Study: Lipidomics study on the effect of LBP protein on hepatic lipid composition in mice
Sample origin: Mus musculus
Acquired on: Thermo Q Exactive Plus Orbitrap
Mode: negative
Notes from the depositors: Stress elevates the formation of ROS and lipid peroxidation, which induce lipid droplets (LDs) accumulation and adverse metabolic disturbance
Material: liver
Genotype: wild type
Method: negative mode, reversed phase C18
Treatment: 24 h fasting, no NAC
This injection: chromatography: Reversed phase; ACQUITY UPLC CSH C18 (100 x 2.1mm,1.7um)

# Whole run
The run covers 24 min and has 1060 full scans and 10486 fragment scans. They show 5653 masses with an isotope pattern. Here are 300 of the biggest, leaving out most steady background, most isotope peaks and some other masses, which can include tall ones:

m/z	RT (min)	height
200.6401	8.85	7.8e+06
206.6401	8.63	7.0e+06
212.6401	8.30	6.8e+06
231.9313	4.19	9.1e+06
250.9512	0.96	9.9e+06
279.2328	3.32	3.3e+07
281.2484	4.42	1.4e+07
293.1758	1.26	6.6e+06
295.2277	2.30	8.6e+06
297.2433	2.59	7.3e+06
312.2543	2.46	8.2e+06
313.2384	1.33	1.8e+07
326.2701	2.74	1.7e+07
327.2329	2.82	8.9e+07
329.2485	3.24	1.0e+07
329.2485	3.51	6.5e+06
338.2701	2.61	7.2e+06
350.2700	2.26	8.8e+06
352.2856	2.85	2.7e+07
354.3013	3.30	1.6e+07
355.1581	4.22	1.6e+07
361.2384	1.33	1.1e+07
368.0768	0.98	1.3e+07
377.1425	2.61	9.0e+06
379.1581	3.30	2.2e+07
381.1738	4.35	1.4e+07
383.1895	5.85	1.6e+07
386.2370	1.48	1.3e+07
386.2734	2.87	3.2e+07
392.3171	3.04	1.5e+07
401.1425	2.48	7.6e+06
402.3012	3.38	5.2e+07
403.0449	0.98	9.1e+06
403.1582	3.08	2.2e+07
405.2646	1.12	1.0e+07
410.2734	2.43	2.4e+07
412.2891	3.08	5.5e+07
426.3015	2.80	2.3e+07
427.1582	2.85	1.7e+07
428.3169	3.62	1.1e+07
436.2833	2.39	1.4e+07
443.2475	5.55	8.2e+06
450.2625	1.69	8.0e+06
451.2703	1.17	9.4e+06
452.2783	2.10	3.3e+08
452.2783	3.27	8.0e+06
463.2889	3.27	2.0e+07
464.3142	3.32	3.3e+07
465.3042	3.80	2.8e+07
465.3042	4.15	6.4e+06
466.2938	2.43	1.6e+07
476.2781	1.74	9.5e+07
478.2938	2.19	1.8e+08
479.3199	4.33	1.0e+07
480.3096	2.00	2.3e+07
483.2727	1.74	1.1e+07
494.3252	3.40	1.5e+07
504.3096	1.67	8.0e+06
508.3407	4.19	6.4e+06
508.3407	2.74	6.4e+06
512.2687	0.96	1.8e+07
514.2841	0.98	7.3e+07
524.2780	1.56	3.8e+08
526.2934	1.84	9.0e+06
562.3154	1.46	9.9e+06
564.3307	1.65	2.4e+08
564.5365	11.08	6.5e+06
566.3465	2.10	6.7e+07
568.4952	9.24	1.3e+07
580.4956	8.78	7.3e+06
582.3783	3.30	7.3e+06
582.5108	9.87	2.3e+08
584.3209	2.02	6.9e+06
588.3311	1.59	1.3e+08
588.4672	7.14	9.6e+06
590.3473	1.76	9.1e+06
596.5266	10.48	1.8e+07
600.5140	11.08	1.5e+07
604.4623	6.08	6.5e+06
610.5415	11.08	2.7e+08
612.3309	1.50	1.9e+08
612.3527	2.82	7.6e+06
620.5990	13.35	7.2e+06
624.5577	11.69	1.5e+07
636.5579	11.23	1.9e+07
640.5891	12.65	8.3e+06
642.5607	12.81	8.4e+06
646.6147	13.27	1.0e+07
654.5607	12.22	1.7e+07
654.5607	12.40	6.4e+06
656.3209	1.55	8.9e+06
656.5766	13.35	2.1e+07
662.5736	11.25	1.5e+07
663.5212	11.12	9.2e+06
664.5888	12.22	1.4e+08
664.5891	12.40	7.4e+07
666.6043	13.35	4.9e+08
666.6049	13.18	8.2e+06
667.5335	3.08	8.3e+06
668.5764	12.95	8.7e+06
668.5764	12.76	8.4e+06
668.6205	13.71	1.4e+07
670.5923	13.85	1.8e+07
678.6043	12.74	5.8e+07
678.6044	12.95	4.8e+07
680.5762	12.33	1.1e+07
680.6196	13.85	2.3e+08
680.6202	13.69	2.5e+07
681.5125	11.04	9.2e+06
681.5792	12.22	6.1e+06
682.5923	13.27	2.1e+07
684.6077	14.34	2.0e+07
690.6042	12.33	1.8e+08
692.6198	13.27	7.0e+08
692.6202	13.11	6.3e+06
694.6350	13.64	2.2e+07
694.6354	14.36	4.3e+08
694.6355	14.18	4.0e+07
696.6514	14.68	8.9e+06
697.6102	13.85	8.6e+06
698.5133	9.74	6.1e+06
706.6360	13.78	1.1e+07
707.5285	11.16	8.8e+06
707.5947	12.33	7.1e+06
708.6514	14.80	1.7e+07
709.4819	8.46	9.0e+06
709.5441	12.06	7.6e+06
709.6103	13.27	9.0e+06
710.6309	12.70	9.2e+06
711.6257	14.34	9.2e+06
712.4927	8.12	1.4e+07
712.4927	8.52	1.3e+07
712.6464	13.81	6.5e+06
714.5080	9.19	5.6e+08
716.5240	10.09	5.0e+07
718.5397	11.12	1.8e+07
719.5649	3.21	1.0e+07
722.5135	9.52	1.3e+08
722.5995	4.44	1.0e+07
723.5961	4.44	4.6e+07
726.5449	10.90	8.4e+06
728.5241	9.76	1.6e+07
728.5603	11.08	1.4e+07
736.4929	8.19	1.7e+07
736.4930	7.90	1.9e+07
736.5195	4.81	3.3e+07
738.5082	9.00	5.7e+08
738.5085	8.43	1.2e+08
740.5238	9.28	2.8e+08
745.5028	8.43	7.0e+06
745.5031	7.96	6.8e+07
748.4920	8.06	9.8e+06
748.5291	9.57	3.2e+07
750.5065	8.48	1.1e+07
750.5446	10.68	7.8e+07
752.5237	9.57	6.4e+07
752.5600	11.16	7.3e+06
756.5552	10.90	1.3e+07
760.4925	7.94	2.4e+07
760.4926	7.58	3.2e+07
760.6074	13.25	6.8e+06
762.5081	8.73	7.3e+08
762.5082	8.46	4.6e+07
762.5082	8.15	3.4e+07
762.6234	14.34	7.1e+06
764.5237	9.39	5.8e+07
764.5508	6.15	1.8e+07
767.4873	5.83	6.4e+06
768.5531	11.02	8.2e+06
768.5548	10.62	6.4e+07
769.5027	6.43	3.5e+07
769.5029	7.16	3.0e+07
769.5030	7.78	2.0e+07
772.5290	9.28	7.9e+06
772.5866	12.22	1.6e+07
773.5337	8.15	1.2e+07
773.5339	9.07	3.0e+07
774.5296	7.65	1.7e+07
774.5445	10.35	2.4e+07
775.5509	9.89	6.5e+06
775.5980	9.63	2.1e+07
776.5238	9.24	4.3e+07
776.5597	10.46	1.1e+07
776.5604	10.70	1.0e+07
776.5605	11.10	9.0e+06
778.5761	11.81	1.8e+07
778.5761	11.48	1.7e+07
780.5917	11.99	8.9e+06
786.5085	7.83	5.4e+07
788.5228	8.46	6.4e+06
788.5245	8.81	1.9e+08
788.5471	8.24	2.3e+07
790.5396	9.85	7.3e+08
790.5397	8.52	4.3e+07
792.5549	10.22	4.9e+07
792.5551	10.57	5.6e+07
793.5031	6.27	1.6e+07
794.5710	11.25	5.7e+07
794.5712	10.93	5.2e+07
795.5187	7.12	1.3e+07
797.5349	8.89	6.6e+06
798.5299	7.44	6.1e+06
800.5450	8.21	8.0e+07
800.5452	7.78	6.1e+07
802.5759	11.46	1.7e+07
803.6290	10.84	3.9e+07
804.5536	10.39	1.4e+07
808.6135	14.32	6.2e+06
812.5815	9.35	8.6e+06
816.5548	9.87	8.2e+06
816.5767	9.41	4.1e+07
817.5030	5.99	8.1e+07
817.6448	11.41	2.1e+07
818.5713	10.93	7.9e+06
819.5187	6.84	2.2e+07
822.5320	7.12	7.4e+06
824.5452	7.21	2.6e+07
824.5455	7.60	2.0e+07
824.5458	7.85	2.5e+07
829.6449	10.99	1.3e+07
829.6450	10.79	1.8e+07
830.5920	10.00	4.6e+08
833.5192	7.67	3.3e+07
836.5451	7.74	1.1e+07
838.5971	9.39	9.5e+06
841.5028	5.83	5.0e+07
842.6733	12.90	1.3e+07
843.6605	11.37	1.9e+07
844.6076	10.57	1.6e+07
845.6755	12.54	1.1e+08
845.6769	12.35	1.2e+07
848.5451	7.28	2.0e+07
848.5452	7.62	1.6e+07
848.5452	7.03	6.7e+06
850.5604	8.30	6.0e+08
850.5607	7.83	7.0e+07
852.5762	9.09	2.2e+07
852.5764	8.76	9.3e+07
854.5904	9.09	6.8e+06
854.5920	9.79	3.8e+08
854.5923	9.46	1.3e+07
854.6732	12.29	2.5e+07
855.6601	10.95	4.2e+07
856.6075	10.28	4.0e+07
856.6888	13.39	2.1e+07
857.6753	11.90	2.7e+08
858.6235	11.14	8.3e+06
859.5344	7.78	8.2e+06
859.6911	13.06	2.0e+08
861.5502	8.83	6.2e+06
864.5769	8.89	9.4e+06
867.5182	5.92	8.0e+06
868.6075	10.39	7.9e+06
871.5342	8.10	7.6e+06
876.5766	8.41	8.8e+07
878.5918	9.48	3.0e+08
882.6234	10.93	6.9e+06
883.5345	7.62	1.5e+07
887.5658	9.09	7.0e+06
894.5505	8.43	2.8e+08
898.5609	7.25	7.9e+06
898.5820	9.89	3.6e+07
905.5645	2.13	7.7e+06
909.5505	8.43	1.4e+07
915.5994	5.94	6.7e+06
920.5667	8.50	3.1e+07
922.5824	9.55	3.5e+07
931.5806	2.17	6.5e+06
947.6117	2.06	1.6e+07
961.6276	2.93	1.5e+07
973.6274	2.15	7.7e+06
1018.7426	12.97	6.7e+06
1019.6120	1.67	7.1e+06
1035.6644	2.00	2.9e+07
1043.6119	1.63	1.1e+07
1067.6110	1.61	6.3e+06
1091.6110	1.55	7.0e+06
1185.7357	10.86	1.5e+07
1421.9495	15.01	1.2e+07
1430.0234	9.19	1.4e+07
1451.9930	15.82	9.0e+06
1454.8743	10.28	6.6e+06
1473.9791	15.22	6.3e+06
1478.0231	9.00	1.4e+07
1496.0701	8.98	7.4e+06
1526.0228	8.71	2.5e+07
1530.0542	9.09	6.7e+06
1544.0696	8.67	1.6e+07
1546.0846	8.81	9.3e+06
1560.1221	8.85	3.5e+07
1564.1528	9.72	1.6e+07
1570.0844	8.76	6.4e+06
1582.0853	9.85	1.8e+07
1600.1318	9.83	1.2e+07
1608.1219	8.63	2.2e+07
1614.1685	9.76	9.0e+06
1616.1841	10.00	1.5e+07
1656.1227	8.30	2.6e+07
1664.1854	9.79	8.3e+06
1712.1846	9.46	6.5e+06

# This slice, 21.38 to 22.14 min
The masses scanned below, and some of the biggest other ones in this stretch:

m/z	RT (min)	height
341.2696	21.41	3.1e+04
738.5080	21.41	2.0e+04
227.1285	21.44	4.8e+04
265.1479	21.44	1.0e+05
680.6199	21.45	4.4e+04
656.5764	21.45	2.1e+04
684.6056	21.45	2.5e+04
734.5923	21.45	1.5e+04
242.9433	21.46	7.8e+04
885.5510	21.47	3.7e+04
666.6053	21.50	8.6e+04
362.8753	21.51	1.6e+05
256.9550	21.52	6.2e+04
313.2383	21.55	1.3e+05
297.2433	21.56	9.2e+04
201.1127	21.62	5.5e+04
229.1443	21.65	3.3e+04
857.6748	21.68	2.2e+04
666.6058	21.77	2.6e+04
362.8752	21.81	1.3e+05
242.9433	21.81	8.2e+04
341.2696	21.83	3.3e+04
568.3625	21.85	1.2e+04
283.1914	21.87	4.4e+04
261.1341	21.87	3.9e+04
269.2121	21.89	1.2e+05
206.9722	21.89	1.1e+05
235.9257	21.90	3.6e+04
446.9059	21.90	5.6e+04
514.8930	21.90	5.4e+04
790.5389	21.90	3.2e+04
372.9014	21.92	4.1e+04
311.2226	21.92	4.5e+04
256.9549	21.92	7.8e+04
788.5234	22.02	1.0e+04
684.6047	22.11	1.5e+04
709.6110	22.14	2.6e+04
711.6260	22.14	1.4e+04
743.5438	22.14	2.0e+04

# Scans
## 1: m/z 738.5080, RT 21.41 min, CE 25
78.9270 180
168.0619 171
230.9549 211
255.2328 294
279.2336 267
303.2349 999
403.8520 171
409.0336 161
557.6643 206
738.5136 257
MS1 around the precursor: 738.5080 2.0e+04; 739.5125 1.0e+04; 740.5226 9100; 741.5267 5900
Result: Composition C41H73NO8P-; not identified further. This scan alone may not settle the call.

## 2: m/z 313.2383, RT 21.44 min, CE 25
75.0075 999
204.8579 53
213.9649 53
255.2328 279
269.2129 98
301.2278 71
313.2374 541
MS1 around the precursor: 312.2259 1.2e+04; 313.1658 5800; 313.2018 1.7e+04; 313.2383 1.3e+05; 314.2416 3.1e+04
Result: Likely formula C18H34O4 ([M-H]-, ion C18H33O4-).

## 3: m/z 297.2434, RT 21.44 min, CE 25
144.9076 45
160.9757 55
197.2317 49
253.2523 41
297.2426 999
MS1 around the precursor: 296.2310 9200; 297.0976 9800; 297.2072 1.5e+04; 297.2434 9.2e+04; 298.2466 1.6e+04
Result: Composition C18H33O3-; not identified further.

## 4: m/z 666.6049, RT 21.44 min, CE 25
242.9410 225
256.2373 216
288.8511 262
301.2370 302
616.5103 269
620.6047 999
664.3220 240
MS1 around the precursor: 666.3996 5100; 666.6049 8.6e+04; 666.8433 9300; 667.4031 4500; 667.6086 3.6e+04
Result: Tentative composition C41H80NO5-.

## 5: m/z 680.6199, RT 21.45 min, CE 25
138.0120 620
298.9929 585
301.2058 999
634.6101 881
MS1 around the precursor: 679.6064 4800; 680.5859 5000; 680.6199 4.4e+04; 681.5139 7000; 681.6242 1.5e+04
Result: Tentative composition C42H82NO5-.

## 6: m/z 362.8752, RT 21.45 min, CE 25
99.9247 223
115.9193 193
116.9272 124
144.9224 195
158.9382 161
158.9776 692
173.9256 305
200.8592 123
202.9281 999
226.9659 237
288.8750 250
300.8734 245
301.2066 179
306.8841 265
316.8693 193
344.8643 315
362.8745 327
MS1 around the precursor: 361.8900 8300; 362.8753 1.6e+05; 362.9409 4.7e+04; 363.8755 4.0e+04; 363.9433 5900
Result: Likely inorganic or metal-containing ion. Confidence 0.80.

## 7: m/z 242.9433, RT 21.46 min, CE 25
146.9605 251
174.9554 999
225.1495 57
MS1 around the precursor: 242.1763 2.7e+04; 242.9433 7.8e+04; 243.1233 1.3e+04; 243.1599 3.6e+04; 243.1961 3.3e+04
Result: Likely inorganic or metal-containing ion. This scan alone may not settle the call. Confidence 0.78. The spectrum may be mixed.

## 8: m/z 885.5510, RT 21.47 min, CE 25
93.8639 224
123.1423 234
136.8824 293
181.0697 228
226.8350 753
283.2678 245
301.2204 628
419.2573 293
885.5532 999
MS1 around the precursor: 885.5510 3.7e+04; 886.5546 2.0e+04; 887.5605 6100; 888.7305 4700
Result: Tentative composition C47H82O13P-. Some main peaks are unassigned, so the spectrum may be mixed.

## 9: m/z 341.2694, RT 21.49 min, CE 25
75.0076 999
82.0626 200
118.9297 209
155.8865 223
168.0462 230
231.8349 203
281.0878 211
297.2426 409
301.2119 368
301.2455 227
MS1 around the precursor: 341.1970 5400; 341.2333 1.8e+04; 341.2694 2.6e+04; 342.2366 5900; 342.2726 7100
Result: Tentative composition C20H37O4-. This scan alone may not settle the call. Some main peaks are unassigned, so the spectrum may be mixed.

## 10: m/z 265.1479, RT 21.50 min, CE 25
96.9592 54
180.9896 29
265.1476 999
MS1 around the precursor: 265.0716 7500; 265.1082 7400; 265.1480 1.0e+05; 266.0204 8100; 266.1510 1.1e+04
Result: Likely inorganic or metal-containing ion. This scan alone may not settle the call. Confidence 0.78.

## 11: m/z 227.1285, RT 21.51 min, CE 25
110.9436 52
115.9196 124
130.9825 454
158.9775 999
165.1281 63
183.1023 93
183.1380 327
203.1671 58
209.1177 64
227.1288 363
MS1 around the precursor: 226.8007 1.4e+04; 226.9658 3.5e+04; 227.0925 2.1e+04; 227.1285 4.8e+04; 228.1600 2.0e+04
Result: Composition C12H19O4-; not identified further. Some main peaks are unassigned, so the spectrum may be mixed. The spectrum may be mixed.

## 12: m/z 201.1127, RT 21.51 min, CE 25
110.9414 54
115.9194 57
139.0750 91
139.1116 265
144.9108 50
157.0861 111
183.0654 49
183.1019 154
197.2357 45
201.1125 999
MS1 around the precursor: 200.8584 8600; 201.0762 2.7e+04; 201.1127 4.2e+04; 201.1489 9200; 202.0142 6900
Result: Tentative composition C10H17O4-. This scan alone may not settle the call. The spectrum may be mixed.

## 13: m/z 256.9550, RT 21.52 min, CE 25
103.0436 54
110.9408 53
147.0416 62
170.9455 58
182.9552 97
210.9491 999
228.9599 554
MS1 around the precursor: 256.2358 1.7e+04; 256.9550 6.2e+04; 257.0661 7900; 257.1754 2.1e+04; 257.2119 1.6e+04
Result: Likely inorganic or metal-containing ion. Confidence 0.80. The spectrum may be mixed.

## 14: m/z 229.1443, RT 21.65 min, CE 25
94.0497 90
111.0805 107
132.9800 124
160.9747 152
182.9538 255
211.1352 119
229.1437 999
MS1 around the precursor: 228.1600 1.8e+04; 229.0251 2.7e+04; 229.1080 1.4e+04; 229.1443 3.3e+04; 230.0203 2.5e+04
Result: Tentative composition C12H21O4-. The call may need more than this one scan. The spectrum may be mixed.

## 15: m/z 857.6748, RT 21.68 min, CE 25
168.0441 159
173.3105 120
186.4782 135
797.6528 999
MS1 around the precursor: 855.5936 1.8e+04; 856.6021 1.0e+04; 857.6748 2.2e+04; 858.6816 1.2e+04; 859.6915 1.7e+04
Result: Lipid SM 42:2;O2 (C47H93N2O6P, [M+HCOO]-); chains and positions are not fixed. Confidence 0.99.
Assigned peaks: 797.6528 C46H90N2O6P- (loss of C2H4O2)

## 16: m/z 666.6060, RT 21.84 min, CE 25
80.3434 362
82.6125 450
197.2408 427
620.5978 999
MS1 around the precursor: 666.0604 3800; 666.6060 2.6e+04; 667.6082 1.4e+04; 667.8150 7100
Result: Composition C41H80NO5-; not identified further. This scan alone may not settle the call. Some main peaks are unassigned, so the spectrum may be mixed.

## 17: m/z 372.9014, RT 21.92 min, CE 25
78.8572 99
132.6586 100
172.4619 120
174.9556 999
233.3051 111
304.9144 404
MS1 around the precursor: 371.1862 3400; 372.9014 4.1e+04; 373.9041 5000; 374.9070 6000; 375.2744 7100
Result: Likely inorganic or metal-containing ion. This scan alone may not settle the call. Confidence 0.78.

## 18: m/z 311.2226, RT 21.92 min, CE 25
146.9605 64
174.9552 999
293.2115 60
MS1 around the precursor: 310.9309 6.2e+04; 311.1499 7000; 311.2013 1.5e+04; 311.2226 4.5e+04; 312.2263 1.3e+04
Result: Tentative composition C18H31O4-. Some main peaks are unassigned, so the spectrum may be mixed. The spectrum may be mixed.

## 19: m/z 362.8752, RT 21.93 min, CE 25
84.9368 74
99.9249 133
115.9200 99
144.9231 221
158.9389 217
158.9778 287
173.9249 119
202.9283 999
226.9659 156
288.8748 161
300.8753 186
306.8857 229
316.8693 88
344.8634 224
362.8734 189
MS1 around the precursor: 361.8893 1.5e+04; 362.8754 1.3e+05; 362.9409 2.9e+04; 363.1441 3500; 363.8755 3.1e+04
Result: Likely inorganic or metal-containing ion. Confidence 0.80.

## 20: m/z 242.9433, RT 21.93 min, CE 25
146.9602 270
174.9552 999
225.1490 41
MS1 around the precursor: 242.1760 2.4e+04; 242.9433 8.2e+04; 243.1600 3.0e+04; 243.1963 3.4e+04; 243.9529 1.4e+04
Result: Likely inorganic or metal-containing ion. This scan alone may not settle the call. Confidence 0.78. The spectrum may be mixed.

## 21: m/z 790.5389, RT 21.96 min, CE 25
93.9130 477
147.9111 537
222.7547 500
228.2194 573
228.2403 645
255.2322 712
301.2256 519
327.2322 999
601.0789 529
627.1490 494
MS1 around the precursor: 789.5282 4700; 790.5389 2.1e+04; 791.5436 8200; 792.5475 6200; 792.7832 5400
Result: Tentative composition C45H77NO8P-. Some main peaks are unassigned, so the spectrum may be mixed.

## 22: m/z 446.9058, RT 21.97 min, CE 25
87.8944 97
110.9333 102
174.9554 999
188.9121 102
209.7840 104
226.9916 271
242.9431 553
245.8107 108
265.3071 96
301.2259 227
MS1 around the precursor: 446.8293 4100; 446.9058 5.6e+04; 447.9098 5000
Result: Likely inorganic or metal-containing ion. Confidence 0.80.

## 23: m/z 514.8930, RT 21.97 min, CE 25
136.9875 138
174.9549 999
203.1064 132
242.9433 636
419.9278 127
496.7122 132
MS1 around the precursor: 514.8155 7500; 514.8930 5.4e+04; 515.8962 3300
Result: Likely inorganic or metal-containing ion. Confidence 0.65.

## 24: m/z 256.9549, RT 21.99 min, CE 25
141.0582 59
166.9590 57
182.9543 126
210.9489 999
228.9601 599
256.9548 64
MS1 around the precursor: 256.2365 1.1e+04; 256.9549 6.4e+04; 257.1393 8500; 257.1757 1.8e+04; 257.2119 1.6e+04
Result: Likely inorganic or metal-containing ion. Confidence 0.80. The spectrum may be mixed.

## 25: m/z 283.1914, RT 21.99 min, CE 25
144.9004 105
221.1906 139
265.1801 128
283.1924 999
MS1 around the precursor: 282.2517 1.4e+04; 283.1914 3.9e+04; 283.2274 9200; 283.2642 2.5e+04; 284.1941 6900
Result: Tentatively the lipid FA 16:2;O2 (C16H28O4, [M-H]-). Confidence 0.53. The spectrum may be mixed.
Assigned peaks: 221.1906 C15H25O- (loss of CH2O3); 265.1801 C16H25O3- (loss of H2O); 283.1924 C16H27O4- precursor

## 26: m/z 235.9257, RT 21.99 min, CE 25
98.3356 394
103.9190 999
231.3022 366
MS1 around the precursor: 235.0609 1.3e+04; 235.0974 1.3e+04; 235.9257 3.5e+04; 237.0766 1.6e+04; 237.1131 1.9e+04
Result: Likely inorganic or metal-containing ion. This scan alone may not settle the call. Confidence 0.78.

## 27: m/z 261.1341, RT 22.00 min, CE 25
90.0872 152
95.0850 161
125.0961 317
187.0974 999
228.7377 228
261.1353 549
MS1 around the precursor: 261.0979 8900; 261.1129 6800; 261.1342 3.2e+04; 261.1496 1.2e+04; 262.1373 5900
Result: Tentative composition C12H21O6-. This scan alone may not settle the call. Confidence 0.83. The spectrum may be mixed.
Assigned peaks: 125.0961 C8H13O-; 187.0974 C9H15O4- (loss of C3H6O2); 261.1353 C12H21O6- precursor

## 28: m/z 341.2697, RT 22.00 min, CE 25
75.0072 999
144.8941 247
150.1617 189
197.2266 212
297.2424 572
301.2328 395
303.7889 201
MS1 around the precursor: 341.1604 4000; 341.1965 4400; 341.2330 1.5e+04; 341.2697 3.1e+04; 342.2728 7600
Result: Tentative composition C20H37O4-. This scan alone may not settle the call. Some main peaks are unassigned, so the spectrum may be mixed.

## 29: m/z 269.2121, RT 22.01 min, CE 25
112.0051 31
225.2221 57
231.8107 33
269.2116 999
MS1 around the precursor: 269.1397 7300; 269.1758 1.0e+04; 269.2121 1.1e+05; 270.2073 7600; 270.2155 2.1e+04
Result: Tentative composition C16H29O3-.

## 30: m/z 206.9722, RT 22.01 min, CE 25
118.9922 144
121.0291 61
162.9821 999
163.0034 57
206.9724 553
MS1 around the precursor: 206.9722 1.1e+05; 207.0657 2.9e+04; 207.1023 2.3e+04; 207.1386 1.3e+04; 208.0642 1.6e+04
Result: Mass differences fit CO2 to 162.9821.

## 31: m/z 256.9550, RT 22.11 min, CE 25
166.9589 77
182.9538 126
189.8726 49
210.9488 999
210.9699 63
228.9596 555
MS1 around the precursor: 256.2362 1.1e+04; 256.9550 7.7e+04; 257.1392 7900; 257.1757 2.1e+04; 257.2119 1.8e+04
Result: Likely inorganic or metal-containing ion. Confidence 0.80.

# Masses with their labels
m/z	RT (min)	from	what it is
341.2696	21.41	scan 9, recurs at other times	tentatively C20H37O4- (the spectrum may be mixed) (perhaps background, or a peak's tail)
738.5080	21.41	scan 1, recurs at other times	probably C41H73NO8P- (perhaps background, or a peak's tail)
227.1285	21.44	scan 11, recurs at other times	probably C12H19O4- (the spectrum may be mixed) (perhaps background, or a peak's tail)
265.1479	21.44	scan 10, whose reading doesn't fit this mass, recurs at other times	unlabelled (perhaps background, or a peak's tail)
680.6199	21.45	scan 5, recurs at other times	tentatively C42H82NO5- (perhaps background, or a peak's tail)
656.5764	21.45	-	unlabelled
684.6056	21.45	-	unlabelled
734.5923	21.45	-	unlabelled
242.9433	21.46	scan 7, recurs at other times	probably an inorganic or metal-containing ion (perhaps background, or a peak's tail)
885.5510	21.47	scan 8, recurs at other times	tentatively C47H82O13P- (the spectrum may be mixed) (perhaps background, or a peak's tail)
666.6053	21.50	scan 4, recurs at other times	tentatively C41H80NO5- (perhaps background, or a peak's tail)
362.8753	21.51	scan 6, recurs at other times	probably an inorganic or metal-containing ion (perhaps background, or a peak's tail)
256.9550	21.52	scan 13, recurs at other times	probably an inorganic or metal-containing ion (perhaps background, or a peak's tail)
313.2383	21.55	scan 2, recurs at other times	probably C18H34O4 [M-H]- (perhaps background, or a peak's tail)
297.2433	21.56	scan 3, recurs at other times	probably C18H33O3- (perhaps background, or a peak's tail)
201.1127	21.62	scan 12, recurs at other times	tentatively C10H17O4- (the spectrum may be mixed) (perhaps background, or a peak's tail)
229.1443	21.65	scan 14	tentatively C12H21O4- (the spectrum may be mixed)
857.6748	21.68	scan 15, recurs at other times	SM 42:2;O2, C47H93N2O6P [M+HCOO]- (perhaps background, or a peak's tail)
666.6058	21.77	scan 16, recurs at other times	probably C41H80NO5- (the spectrum may be mixed) (perhaps background, or a peak's tail)
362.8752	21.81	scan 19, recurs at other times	probably an inorganic or metal-containing ion (perhaps background, or a peak's tail)
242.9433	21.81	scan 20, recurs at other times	probably an inorganic or metal-containing ion (perhaps background, or a peak's tail)
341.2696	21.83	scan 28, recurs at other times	tentatively C20H37O4- (the spectrum may be mixed) (perhaps background, or a peak's tail)
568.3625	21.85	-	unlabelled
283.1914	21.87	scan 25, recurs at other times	tentatively FA 16:2;O2, C16H28O4 [M-H]- (the spectrum may be mixed) (perhaps background, or a peak's tail)
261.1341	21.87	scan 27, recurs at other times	tentatively C12H21O6- (the spectrum may be mixed) (perhaps background, or a peak's tail)
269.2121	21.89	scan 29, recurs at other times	tentatively C16H29O3- (perhaps background, or a peak's tail)
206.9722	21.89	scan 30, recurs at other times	unlabelled (perhaps background, or a peak's tail)
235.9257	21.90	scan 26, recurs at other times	probably an inorganic or metal-containing ion (perhaps background, or a peak's tail)
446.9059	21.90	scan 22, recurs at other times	probably an inorganic or metal-containing ion (perhaps background, or a peak's tail)
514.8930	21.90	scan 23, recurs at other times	probably an inorganic or metal-containing ion (perhaps background, or a peak's tail)
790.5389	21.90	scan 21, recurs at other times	tentatively C45H77NO8P- (the spectrum may be mixed) (perhaps background, or a peak's tail)
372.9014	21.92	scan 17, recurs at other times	probably an inorganic or metal-containing ion (perhaps background, or a peak's tail)
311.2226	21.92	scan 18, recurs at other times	tentatively C18H31O4- (the spectrum may be mixed) (perhaps background, or a peak's tail)
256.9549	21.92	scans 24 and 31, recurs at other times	probably an inorganic or metal-containing ion (perhaps background, or a peak's tail)
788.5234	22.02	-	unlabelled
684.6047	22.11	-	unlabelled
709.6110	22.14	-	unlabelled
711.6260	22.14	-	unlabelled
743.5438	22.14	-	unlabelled